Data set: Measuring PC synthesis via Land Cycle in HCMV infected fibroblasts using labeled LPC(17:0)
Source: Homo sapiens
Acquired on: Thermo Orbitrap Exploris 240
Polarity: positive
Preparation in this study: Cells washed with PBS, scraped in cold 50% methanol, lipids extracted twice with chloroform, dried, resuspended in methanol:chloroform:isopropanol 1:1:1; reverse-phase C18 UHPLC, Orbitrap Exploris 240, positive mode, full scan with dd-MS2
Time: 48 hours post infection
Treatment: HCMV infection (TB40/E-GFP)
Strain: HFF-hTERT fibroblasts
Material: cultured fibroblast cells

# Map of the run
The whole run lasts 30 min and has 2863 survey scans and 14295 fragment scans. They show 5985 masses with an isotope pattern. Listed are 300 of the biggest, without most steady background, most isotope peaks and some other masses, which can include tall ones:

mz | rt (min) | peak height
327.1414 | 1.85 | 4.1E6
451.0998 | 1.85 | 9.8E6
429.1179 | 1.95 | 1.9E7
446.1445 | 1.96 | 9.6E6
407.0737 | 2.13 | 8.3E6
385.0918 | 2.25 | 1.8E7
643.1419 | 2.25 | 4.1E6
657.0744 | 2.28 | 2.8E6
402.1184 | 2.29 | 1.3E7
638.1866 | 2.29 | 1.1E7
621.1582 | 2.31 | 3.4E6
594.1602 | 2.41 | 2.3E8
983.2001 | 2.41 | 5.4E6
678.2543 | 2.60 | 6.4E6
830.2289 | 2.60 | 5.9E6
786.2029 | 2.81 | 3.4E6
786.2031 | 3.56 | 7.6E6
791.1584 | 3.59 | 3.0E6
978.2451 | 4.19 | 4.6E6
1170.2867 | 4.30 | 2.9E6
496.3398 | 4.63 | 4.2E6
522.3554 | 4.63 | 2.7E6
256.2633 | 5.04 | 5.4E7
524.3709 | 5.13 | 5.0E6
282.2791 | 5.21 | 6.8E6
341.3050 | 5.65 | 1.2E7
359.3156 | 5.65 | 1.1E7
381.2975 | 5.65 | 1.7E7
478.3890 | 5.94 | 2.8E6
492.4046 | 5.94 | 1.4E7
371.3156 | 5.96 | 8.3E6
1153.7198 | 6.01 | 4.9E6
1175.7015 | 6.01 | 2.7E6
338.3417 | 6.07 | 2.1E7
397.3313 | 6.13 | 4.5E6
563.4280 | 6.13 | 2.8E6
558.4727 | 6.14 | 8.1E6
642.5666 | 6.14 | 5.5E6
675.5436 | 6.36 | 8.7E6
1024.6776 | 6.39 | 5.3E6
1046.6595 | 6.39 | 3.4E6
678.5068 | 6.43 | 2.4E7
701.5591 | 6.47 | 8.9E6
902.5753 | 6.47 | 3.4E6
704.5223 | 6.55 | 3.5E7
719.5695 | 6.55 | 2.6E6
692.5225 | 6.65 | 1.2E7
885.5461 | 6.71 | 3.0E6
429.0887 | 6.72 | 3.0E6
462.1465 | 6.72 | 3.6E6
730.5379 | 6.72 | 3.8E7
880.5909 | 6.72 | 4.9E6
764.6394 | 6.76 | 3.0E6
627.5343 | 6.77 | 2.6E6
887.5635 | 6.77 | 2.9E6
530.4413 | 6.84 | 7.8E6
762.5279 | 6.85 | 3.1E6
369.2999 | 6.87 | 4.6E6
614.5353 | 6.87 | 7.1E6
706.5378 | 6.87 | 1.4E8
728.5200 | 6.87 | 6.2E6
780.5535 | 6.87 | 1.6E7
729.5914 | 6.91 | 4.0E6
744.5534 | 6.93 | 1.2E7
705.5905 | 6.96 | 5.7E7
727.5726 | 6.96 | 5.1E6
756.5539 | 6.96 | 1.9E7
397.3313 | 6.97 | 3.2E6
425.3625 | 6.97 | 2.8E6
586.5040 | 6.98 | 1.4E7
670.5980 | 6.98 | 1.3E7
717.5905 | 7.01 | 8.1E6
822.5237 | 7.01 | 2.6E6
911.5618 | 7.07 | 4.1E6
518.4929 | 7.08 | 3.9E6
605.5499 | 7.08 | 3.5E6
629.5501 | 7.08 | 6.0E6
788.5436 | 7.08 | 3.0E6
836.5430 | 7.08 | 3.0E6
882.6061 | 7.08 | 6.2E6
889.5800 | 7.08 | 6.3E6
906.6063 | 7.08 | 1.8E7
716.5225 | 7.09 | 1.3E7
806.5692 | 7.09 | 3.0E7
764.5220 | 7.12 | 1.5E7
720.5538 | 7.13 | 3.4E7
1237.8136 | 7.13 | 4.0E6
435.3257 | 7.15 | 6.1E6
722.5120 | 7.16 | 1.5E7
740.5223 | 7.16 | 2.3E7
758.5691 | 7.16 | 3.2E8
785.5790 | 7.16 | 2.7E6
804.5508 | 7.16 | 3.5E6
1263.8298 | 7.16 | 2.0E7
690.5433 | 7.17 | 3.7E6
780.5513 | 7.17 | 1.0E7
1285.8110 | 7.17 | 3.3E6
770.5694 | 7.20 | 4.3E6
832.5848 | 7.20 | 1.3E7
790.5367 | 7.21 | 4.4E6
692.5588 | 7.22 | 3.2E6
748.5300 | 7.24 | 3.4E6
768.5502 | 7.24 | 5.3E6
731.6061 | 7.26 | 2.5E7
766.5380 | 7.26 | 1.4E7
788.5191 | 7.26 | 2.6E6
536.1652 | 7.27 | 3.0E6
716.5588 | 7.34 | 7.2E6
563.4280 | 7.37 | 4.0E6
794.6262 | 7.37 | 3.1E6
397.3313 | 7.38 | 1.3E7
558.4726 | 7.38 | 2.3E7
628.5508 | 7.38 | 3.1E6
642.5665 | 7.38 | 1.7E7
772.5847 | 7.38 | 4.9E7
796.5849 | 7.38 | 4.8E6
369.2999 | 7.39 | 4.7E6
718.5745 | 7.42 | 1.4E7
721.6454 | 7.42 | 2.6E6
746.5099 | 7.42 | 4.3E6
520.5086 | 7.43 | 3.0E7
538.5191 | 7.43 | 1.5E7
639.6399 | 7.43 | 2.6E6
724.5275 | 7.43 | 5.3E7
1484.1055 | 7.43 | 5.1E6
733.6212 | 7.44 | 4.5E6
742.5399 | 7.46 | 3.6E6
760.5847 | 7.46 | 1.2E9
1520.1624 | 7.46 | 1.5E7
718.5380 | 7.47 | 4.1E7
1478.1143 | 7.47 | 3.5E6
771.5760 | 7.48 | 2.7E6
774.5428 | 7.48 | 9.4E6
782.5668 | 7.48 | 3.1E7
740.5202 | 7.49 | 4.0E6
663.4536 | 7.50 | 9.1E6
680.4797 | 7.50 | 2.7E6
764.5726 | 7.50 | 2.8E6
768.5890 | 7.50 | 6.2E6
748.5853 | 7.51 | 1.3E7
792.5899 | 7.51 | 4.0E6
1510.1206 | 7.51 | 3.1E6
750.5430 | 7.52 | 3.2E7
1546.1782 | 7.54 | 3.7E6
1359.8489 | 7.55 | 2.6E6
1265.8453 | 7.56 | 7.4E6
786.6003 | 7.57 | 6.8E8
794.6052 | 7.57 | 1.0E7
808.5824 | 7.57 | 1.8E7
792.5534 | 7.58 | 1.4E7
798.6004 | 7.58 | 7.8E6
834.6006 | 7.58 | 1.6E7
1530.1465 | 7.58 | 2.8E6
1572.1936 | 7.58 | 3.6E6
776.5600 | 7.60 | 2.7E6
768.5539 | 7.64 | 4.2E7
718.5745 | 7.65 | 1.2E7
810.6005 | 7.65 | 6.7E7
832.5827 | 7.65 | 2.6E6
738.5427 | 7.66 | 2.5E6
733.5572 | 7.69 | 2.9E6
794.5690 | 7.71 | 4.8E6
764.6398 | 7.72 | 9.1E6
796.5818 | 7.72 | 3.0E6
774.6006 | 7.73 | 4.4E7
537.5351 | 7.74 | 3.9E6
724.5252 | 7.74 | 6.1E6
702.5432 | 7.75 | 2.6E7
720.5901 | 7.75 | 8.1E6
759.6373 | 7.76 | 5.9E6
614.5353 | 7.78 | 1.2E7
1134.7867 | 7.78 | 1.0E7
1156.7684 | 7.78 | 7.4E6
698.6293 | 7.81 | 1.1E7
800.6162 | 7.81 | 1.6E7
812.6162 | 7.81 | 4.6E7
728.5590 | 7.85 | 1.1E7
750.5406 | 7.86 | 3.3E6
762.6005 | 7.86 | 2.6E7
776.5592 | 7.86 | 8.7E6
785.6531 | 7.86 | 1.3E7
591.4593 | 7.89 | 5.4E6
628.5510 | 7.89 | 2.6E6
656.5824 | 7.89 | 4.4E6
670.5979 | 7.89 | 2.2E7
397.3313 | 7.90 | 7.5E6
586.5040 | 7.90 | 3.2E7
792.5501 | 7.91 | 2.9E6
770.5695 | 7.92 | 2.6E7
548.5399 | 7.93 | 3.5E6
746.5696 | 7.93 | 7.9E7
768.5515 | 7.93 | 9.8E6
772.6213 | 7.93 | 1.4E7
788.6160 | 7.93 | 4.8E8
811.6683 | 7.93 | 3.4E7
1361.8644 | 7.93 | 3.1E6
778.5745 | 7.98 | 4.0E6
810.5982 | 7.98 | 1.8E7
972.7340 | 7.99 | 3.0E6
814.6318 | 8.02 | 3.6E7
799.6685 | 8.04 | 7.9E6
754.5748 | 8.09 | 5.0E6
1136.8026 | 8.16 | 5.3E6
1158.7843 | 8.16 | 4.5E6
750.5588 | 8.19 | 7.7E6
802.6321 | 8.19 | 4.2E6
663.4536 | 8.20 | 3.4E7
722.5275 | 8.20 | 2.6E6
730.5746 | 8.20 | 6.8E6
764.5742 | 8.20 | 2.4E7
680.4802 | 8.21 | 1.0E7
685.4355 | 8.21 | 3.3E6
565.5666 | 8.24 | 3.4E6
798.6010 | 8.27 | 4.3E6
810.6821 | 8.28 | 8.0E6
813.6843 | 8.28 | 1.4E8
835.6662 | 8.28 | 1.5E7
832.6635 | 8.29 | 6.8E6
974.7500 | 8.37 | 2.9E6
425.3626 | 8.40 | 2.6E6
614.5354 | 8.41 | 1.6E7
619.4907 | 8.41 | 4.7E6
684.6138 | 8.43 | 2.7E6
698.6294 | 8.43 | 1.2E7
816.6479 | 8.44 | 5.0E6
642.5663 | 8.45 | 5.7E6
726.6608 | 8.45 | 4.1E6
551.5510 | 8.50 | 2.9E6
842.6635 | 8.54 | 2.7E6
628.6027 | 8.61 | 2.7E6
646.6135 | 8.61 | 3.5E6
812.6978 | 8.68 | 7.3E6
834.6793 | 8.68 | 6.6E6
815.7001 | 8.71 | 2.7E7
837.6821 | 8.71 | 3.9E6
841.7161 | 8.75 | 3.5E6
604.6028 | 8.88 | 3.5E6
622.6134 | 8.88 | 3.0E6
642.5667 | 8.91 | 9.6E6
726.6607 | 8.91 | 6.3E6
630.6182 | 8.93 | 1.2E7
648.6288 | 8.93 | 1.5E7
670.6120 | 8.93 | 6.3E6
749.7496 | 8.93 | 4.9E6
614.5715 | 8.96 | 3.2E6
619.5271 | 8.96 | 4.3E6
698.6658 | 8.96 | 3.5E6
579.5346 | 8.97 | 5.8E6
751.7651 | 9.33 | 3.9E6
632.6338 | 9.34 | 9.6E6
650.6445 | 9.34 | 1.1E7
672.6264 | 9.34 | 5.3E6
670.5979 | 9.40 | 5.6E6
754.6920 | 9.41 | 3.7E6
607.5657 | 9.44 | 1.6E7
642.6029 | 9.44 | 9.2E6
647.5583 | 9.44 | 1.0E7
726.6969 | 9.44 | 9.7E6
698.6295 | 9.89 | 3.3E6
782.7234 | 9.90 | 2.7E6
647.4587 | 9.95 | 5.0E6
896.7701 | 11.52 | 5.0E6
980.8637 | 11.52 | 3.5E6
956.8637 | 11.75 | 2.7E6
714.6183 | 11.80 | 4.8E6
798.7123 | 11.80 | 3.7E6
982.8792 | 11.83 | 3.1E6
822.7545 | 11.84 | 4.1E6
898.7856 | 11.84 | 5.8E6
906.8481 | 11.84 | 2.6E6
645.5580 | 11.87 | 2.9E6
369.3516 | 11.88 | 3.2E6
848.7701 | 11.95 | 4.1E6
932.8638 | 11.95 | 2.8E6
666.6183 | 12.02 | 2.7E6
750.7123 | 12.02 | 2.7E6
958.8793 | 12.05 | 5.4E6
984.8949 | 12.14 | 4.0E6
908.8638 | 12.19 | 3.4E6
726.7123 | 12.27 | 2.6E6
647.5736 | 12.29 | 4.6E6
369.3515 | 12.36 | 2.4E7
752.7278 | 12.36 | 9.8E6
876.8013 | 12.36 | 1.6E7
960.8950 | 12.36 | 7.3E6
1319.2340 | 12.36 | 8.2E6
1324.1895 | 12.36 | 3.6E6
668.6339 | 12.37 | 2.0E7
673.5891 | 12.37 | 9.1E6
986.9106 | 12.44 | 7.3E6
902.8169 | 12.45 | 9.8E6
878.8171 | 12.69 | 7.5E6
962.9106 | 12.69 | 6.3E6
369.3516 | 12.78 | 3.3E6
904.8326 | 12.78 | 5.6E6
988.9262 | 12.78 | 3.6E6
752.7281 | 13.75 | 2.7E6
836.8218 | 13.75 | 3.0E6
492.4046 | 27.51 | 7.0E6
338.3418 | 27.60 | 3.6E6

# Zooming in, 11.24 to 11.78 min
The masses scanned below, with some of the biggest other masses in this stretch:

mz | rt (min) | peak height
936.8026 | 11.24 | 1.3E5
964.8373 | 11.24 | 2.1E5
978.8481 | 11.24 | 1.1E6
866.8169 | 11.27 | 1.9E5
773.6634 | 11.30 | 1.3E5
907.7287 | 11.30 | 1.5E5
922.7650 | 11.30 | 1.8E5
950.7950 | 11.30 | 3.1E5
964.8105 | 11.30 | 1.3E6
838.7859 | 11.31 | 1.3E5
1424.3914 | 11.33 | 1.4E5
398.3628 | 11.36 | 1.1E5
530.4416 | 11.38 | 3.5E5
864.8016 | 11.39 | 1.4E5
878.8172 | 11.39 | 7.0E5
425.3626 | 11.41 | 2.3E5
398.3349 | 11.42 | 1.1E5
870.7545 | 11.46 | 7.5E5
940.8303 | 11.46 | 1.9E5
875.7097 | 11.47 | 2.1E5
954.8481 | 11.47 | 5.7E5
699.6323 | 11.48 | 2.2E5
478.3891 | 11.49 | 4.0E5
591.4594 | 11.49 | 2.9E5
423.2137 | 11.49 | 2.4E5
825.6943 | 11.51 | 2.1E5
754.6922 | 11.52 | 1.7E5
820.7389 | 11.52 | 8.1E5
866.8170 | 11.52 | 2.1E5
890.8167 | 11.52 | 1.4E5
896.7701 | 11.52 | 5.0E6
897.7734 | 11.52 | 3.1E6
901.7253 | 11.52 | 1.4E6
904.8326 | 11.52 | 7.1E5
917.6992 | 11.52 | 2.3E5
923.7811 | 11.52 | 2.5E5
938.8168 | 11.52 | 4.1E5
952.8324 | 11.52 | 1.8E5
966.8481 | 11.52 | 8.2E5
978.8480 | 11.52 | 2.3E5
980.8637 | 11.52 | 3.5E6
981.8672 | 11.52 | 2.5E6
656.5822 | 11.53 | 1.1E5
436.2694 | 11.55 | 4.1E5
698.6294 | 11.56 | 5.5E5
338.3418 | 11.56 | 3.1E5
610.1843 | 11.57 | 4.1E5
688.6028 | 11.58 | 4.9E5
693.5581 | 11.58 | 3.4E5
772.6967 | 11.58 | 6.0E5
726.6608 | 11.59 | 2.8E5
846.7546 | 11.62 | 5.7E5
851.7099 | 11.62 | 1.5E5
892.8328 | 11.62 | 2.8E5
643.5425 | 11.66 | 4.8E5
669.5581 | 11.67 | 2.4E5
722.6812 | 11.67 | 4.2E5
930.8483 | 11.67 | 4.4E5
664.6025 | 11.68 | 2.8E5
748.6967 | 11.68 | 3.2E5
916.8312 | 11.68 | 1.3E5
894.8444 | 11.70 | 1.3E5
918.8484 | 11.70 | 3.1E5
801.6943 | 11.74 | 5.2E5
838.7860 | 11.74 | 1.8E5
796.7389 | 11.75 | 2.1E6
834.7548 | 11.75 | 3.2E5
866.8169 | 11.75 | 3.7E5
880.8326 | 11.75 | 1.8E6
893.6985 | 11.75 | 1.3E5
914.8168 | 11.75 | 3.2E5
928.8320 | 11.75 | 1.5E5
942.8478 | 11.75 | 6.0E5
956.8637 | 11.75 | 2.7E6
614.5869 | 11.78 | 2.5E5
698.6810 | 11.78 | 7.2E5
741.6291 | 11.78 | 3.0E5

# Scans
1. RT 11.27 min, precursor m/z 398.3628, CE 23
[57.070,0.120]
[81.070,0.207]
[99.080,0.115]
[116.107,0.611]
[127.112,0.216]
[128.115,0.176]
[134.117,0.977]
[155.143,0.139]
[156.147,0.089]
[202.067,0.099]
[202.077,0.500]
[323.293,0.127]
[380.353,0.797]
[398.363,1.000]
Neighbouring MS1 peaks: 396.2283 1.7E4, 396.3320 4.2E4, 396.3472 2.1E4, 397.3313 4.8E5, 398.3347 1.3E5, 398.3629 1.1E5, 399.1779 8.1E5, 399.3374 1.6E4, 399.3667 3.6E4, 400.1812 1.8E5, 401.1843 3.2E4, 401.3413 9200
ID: A weak lead: FA 18:1 amide of diisopropanolamine, C24H47NO3, [M+H]+. (p = 0.58) The spectrum may be mixed.

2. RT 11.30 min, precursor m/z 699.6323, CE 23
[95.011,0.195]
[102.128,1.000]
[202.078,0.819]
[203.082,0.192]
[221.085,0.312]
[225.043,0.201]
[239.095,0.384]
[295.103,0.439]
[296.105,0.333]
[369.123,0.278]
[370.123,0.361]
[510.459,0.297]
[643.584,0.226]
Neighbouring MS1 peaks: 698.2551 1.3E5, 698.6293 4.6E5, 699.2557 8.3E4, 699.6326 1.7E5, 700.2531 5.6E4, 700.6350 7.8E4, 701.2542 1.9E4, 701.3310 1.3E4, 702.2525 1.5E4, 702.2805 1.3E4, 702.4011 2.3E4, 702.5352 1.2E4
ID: Best ion formula, uncertain: C42H84NO6+. The selected precursor is its M+1 isotope peak.

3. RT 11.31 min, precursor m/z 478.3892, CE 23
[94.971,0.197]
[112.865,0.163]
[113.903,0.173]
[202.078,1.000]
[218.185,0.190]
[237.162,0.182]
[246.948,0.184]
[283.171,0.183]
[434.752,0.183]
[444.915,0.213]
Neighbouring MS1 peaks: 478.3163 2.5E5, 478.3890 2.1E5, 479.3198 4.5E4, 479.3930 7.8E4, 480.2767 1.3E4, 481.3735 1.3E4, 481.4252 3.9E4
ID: Best ion formula, uncertain: C29H52NO4+. Some main peaks are unassigned, so the spectrum may be mixed. The spectrum may be mixed.

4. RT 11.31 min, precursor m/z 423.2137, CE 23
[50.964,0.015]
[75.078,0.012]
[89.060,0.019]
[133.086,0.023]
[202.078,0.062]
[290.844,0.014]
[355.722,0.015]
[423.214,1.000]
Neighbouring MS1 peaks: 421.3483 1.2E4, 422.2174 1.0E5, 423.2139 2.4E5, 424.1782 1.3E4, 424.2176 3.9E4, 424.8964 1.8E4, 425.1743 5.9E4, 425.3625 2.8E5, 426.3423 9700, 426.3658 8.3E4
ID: Formula candidates: C24H32NaO5+ 0.24.

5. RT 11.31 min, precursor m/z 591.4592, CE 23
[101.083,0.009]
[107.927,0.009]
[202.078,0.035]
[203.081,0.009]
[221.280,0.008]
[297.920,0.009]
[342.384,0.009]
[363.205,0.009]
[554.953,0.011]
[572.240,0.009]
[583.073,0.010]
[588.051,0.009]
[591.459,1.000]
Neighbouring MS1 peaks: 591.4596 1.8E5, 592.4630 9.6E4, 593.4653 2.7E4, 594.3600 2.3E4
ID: Composition C34H64NaO6+; not identified further. This ion alone may not settle the call.

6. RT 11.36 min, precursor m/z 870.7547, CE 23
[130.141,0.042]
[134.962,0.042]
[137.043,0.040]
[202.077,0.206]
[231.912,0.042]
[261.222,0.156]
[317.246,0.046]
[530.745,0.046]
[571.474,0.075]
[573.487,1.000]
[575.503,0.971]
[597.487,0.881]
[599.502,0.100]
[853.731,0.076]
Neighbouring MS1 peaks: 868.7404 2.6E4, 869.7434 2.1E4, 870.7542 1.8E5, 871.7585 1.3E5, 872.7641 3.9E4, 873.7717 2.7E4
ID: Lipid: TG 52:5 (C55H96O6, [M+NH4]+).

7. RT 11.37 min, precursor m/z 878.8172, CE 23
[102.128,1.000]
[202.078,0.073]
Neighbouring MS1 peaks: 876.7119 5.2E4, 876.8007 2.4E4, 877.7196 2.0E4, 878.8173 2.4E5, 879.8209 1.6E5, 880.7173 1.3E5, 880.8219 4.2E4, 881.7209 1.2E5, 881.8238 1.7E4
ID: Best ion formula, uncertain: C55H108NO6+. (p = 0.74)

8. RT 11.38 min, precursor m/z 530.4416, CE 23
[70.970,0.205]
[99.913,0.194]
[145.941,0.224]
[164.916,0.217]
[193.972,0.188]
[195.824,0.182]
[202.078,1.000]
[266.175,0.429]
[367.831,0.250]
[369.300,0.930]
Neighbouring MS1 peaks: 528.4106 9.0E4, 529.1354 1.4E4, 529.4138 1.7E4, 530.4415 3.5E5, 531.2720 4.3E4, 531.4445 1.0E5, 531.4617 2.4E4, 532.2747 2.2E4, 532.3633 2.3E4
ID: Best ion formula, uncertain: C30H60NO6+.

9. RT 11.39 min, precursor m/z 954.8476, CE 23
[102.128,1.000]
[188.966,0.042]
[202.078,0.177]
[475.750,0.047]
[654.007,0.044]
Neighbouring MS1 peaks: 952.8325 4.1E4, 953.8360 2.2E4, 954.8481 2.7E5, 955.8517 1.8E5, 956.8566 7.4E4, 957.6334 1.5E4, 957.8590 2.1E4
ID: Best ion formula, uncertain: C61H112NO6+. (p = 0.53)

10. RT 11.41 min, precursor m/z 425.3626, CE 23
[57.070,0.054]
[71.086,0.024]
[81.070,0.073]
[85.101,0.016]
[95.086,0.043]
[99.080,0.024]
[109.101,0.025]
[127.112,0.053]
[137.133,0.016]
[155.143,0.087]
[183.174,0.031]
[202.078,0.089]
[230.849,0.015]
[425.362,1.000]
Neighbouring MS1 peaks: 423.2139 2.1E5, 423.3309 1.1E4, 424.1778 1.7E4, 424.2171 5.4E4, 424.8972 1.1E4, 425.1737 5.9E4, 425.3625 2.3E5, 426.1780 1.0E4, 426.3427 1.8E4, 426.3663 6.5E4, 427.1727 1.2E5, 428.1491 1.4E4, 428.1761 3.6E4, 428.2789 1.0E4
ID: Composition C26H49O4+; not identified further. May be an in-source fragment. (p = 1.00)

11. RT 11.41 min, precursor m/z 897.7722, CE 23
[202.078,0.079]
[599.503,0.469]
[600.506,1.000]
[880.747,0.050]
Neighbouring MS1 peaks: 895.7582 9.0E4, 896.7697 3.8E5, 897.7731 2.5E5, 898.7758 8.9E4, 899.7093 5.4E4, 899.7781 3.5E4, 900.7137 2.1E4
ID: Composition C57H102NO6+; not identified further. The selected precursor is its M+1 isotope peak.

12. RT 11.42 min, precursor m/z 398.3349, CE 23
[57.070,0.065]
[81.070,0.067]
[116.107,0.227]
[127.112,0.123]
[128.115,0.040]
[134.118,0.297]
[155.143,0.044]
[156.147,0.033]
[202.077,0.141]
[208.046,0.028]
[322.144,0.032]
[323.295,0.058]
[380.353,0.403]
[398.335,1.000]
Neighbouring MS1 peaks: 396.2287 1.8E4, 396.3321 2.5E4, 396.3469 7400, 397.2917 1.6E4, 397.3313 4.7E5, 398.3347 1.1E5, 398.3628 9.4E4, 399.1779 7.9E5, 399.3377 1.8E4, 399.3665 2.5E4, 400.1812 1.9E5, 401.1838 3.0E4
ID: Composition C24H45O4+; not identified further. The selected precursor is its M+1 isotope peak.

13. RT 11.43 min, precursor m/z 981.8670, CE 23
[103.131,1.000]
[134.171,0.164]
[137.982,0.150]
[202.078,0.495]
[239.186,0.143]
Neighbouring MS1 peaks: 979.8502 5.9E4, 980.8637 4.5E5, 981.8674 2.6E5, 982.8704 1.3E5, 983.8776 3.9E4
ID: Best ion formula, uncertain: C63H114NO6+. The selected precursor is its M+1 isotope peak.

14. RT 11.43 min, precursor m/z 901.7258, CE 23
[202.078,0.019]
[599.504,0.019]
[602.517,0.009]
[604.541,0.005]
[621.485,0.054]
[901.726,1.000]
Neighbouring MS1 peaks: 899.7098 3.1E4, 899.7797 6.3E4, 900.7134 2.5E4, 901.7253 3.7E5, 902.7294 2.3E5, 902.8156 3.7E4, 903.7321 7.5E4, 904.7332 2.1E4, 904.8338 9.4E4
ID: Best ion formula, uncertain: C57H98NaO6+.

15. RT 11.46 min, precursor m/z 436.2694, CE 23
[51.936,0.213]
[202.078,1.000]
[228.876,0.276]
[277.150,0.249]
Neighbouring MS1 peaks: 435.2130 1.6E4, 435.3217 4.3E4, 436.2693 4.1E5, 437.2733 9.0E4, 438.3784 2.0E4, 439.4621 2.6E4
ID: Best ion formula, uncertain: C24H38NO6+. (p = 0.60)

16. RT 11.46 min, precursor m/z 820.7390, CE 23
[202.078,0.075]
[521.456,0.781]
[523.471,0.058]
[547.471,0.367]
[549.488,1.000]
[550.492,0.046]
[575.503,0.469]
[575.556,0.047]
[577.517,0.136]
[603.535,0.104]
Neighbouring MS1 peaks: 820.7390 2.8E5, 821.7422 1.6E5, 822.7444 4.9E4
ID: triacylglycerol; TG 48:2; C51H94O6; [M+NH4]+. Sum composition; the individual chains are not resolved.

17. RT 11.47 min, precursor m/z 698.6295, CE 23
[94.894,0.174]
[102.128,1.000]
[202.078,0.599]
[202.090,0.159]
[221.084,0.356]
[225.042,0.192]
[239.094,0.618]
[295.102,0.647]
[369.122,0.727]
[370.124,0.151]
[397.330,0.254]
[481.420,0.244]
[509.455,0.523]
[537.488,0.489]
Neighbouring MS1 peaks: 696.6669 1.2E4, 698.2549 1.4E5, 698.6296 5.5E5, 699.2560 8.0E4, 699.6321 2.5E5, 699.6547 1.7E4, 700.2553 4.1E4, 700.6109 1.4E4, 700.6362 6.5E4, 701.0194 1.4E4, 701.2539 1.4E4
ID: Composition C42H84NO6+; not identified further.

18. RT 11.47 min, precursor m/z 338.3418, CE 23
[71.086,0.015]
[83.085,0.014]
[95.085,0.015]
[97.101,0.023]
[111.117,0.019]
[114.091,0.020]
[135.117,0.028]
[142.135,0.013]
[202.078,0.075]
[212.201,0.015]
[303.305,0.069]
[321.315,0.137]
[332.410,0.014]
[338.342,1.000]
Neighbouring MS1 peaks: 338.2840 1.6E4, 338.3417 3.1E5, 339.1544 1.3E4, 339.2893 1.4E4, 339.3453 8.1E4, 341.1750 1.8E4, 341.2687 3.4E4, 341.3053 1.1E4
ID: A weak lead: FA 22:1 amide, C22H43NO, [M+H]+. (p = 0.53)

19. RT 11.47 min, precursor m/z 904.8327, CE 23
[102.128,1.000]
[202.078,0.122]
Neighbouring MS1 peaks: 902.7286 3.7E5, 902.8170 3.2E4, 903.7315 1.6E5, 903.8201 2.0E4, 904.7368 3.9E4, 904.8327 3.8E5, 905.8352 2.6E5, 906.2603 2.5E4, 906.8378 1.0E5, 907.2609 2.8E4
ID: Best ion formula, uncertain: C57H110NO6+. (p = 0.87) Likely class: Glycerolipids.

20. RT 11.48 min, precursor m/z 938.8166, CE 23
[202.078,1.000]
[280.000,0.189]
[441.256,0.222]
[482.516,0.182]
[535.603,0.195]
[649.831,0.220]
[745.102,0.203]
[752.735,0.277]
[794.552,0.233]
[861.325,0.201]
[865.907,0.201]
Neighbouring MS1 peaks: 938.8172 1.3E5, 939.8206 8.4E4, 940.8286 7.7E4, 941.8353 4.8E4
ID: Best ion formula, uncertain: C60H108NO6+.

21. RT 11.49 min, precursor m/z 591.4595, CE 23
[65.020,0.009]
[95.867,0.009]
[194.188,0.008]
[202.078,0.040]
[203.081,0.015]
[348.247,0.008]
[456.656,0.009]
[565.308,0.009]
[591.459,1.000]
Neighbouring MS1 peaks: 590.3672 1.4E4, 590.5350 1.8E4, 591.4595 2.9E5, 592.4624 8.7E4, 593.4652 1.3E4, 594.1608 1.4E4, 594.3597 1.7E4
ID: Best ion formula, uncertain: C34H64NaO6+. A better scan would help confirm this.

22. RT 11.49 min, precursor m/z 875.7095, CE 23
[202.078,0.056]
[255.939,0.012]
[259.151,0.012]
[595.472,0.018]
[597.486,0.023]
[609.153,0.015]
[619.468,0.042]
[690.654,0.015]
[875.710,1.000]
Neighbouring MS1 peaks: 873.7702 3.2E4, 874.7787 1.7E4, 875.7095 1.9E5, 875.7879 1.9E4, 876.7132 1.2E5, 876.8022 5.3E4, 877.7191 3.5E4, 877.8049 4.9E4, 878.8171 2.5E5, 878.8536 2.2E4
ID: Comes out with scan 6, and together they fit one molecule, C55H96O6, as [M+NH4]+ there and [M+Na]+ here. That would make the ion C55H96NaO6+.

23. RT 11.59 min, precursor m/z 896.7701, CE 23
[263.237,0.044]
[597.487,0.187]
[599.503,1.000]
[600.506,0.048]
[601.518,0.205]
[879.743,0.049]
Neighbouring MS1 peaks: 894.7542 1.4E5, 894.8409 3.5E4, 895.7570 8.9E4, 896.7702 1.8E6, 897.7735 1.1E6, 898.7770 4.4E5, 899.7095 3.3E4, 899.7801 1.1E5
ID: Comes out with scan 14, and the two masses fit one molecule, C57H98O6, as [M+Na]+ there and [M+NH4]+ here. Lipid: TG 54:6 (C57H98O6, [M+NH4]+).

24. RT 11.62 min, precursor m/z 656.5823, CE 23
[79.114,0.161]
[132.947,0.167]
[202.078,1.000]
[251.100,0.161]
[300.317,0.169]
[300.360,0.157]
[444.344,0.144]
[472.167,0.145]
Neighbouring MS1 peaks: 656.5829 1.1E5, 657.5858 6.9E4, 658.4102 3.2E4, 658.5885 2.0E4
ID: Best ion formula, uncertain: C39H78NO6+. A better scan would help confirm this.

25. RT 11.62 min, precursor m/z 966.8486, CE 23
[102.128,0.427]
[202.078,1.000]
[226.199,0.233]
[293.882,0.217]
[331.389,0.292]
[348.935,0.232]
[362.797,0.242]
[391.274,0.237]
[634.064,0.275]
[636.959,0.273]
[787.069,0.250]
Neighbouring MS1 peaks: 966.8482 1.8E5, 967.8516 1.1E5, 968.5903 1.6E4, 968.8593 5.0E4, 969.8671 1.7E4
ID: Best ion formula, uncertain: C62H112NO6+. Some main peaks are unassigned, so the spectrum may be mixed.

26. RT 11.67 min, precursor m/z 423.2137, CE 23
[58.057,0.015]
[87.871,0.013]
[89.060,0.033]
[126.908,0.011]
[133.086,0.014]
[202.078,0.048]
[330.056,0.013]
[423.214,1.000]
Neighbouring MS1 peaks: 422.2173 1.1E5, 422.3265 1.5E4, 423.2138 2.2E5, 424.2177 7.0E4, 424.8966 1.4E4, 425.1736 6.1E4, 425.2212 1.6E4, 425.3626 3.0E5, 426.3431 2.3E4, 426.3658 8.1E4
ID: Unknown.

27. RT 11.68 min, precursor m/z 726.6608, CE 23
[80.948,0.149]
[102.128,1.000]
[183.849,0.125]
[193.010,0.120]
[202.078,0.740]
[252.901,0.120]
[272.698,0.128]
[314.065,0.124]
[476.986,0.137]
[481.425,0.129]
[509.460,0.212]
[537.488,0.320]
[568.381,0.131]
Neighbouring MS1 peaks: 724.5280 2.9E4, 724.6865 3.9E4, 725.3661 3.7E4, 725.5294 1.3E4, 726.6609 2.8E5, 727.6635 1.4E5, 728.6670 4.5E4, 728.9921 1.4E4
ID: Composition C44H88NO6+; not identified further.

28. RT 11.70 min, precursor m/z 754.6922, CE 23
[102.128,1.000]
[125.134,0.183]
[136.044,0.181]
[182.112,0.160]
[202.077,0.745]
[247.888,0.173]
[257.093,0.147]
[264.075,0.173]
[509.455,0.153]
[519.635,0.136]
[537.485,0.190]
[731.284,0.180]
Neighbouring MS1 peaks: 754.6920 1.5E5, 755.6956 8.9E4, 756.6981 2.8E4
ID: Best ion formula, uncertain: C46H92NO6+.

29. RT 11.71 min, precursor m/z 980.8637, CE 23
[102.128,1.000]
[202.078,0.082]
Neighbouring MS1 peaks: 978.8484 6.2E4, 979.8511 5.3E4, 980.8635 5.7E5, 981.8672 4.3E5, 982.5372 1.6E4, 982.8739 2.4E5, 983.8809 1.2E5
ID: Best ion formula, uncertain: C63H114NO6+. (p = 0.82)

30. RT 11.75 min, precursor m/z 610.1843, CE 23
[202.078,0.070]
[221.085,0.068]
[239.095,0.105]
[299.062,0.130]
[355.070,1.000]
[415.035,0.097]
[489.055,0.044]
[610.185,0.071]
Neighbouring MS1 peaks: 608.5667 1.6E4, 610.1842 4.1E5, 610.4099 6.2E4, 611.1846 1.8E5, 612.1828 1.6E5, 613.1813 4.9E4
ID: Reads as siloxane background ion. (p = 0.95)

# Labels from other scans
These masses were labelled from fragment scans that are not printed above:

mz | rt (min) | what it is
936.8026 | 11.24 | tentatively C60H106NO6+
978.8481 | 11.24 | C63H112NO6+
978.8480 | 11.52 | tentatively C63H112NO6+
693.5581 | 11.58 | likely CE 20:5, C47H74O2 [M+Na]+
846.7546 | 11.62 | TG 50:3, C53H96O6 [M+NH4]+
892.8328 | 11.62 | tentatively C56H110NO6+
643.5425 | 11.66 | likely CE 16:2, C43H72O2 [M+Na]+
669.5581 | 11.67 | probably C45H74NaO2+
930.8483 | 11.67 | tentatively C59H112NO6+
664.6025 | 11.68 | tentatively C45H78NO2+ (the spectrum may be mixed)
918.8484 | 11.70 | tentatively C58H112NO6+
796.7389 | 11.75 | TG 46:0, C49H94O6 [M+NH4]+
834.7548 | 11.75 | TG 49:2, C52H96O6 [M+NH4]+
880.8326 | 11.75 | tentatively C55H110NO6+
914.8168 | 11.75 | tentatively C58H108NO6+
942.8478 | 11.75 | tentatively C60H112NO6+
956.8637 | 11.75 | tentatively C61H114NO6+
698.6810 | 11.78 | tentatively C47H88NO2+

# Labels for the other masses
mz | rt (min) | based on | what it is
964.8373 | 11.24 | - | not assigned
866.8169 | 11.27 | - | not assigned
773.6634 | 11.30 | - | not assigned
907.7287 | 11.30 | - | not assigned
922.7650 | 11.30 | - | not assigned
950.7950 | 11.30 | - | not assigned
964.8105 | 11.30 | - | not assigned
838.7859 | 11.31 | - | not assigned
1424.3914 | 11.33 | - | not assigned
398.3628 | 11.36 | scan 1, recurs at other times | tentatively FA 18:1 amide of diisopropanolamine, C24H47NO3 [M+H]+ (the spectrum may be mixed), usually a lab contaminant (perhaps background, or a peak's tail)
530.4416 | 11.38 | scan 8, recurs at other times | tentatively C30H60NO6+ (perhaps background, or a peak's tail)
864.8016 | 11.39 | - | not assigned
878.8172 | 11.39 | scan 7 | tentatively C55H108NO6+
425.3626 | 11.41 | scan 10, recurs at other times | C26H49O4+ (perhaps background, or a peak's tail)
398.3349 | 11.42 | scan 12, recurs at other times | perhaps an isotope peak of C24H45O4+ (perhaps background, or a peak's tail)
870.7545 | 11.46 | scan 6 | TG 52:5, C55H96O6 [M+NH4]+
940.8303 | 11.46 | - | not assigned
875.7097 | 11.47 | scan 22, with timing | probably [M+Na]+ of the molecule that gives 870.7545 (TG 52:5)
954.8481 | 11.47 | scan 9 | tentatively C61H112NO6+
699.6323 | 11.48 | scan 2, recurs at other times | perhaps an isotope peak of C42H84NO6+ (perhaps background, or a peak's tail)
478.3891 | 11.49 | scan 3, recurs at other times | tentatively C29H52NO4+ (the spectrum may be mixed) (perhaps background, or a peak's tail)
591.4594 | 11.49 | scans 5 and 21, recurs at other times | probably C34H64NaO6+ (perhaps background, or a peak's tail)
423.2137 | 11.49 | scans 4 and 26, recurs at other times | not assigned (perhaps background, or a peak's tail)
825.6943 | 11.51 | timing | probably [M+Na]+ of the molecule that gives 820.7389 (TG 48:2)
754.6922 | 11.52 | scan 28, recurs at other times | tentatively C46H92NO6+ (perhaps background, or a peak's tail)
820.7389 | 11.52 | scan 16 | TG 48:2, C51H94O6 [M+NH4]+
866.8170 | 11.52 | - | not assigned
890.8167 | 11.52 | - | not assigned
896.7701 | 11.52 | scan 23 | TG 54:6, C57H98O6 [M+NH4]+
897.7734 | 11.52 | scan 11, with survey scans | probably an isotope peak of 896.7701
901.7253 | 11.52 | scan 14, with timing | probably [M+Na]+ of the molecule that gives 896.7701 (TG 54:6)
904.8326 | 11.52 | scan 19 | tentatively C57H110NO6+
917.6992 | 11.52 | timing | probably [M+K]+ of the molecule that gives 896.7701 (TG 54:6)
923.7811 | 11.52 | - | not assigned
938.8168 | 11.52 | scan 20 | tentatively C60H108NO6+
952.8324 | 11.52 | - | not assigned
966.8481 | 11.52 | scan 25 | tentatively C62H112NO6+ (the spectrum may be mixed)
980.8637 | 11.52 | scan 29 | tentatively C63H114NO6+
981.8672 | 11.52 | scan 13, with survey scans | probably an isotope peak of 980.8637
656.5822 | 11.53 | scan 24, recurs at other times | tentatively C39H78NO6+ (perhaps background, or a peak's tail)
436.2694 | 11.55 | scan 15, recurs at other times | tentatively C24H38NO6+ (perhaps background, or a peak's tail)
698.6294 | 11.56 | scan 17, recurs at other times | probably C42H84NO6+ (perhaps background, or a peak's tail)
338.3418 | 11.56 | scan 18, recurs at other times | tentatively FA 22:1 amide, C22H43NO [M+H]+, usually a lab contaminant (perhaps background, or a peak's tail)
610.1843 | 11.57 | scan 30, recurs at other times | probably a siloxane background ion (perhaps background, or a peak's tail)
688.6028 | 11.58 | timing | probably [M+NH4]+ of the molecule that gives 693.5581 (likely CE 20:5)
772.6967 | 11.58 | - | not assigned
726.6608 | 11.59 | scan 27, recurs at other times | probably C44H88NO6+ (perhaps background, or a peak's tail)
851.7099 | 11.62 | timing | probably [M+Na]+ of the molecule that gives 846.7546 (TG 50:3)
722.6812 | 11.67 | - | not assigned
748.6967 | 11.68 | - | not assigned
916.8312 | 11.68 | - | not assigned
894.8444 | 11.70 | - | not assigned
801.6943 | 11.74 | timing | probably [M+Na]+ of the molecule that gives 796.7389 (TG 46:0)
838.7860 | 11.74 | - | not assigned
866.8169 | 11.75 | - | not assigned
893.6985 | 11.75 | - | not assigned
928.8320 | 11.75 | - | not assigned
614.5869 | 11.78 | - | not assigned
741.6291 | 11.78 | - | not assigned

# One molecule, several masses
- At 11.46 min, 2 masses probably come from one molecule, TG 52:5 (C55H96O6): 870.7545 [M+NH4]+ and 875.7097 [M+Na]+.
- At 11.52 min, 3 masses probably come from one molecule, TG 54:6 (C57H98O6): 896.7701 [M+NH4]+, 901.7253 [M+Na]+ and 917.6992 [M+K]+.
- At 11.52 min, 2 masses probably come from one molecule, TG 48:2 (C51H94O6): 820.7389 [M+NH4]+ and 825.6943 [M+Na]+.
- At 11.58 min, 2 masses probably come from one molecule, likely CE 20:5 (C47H74O2): 693.5581 [M+Na]+ and 688.6028 [M+NH4]+.
- At 11.62 min, 2 masses probably come from one molecule, TG 50:3 (C53H96O6): 846.7546 [M+NH4]+ and 851.7099 [M+Na]+.
- At 11.75 min, 2 masses probably come from one molecule, TG 46:0 (C49H94O6): 796.7389 [M+NH4]+ and 801.6943 [M+Na]+.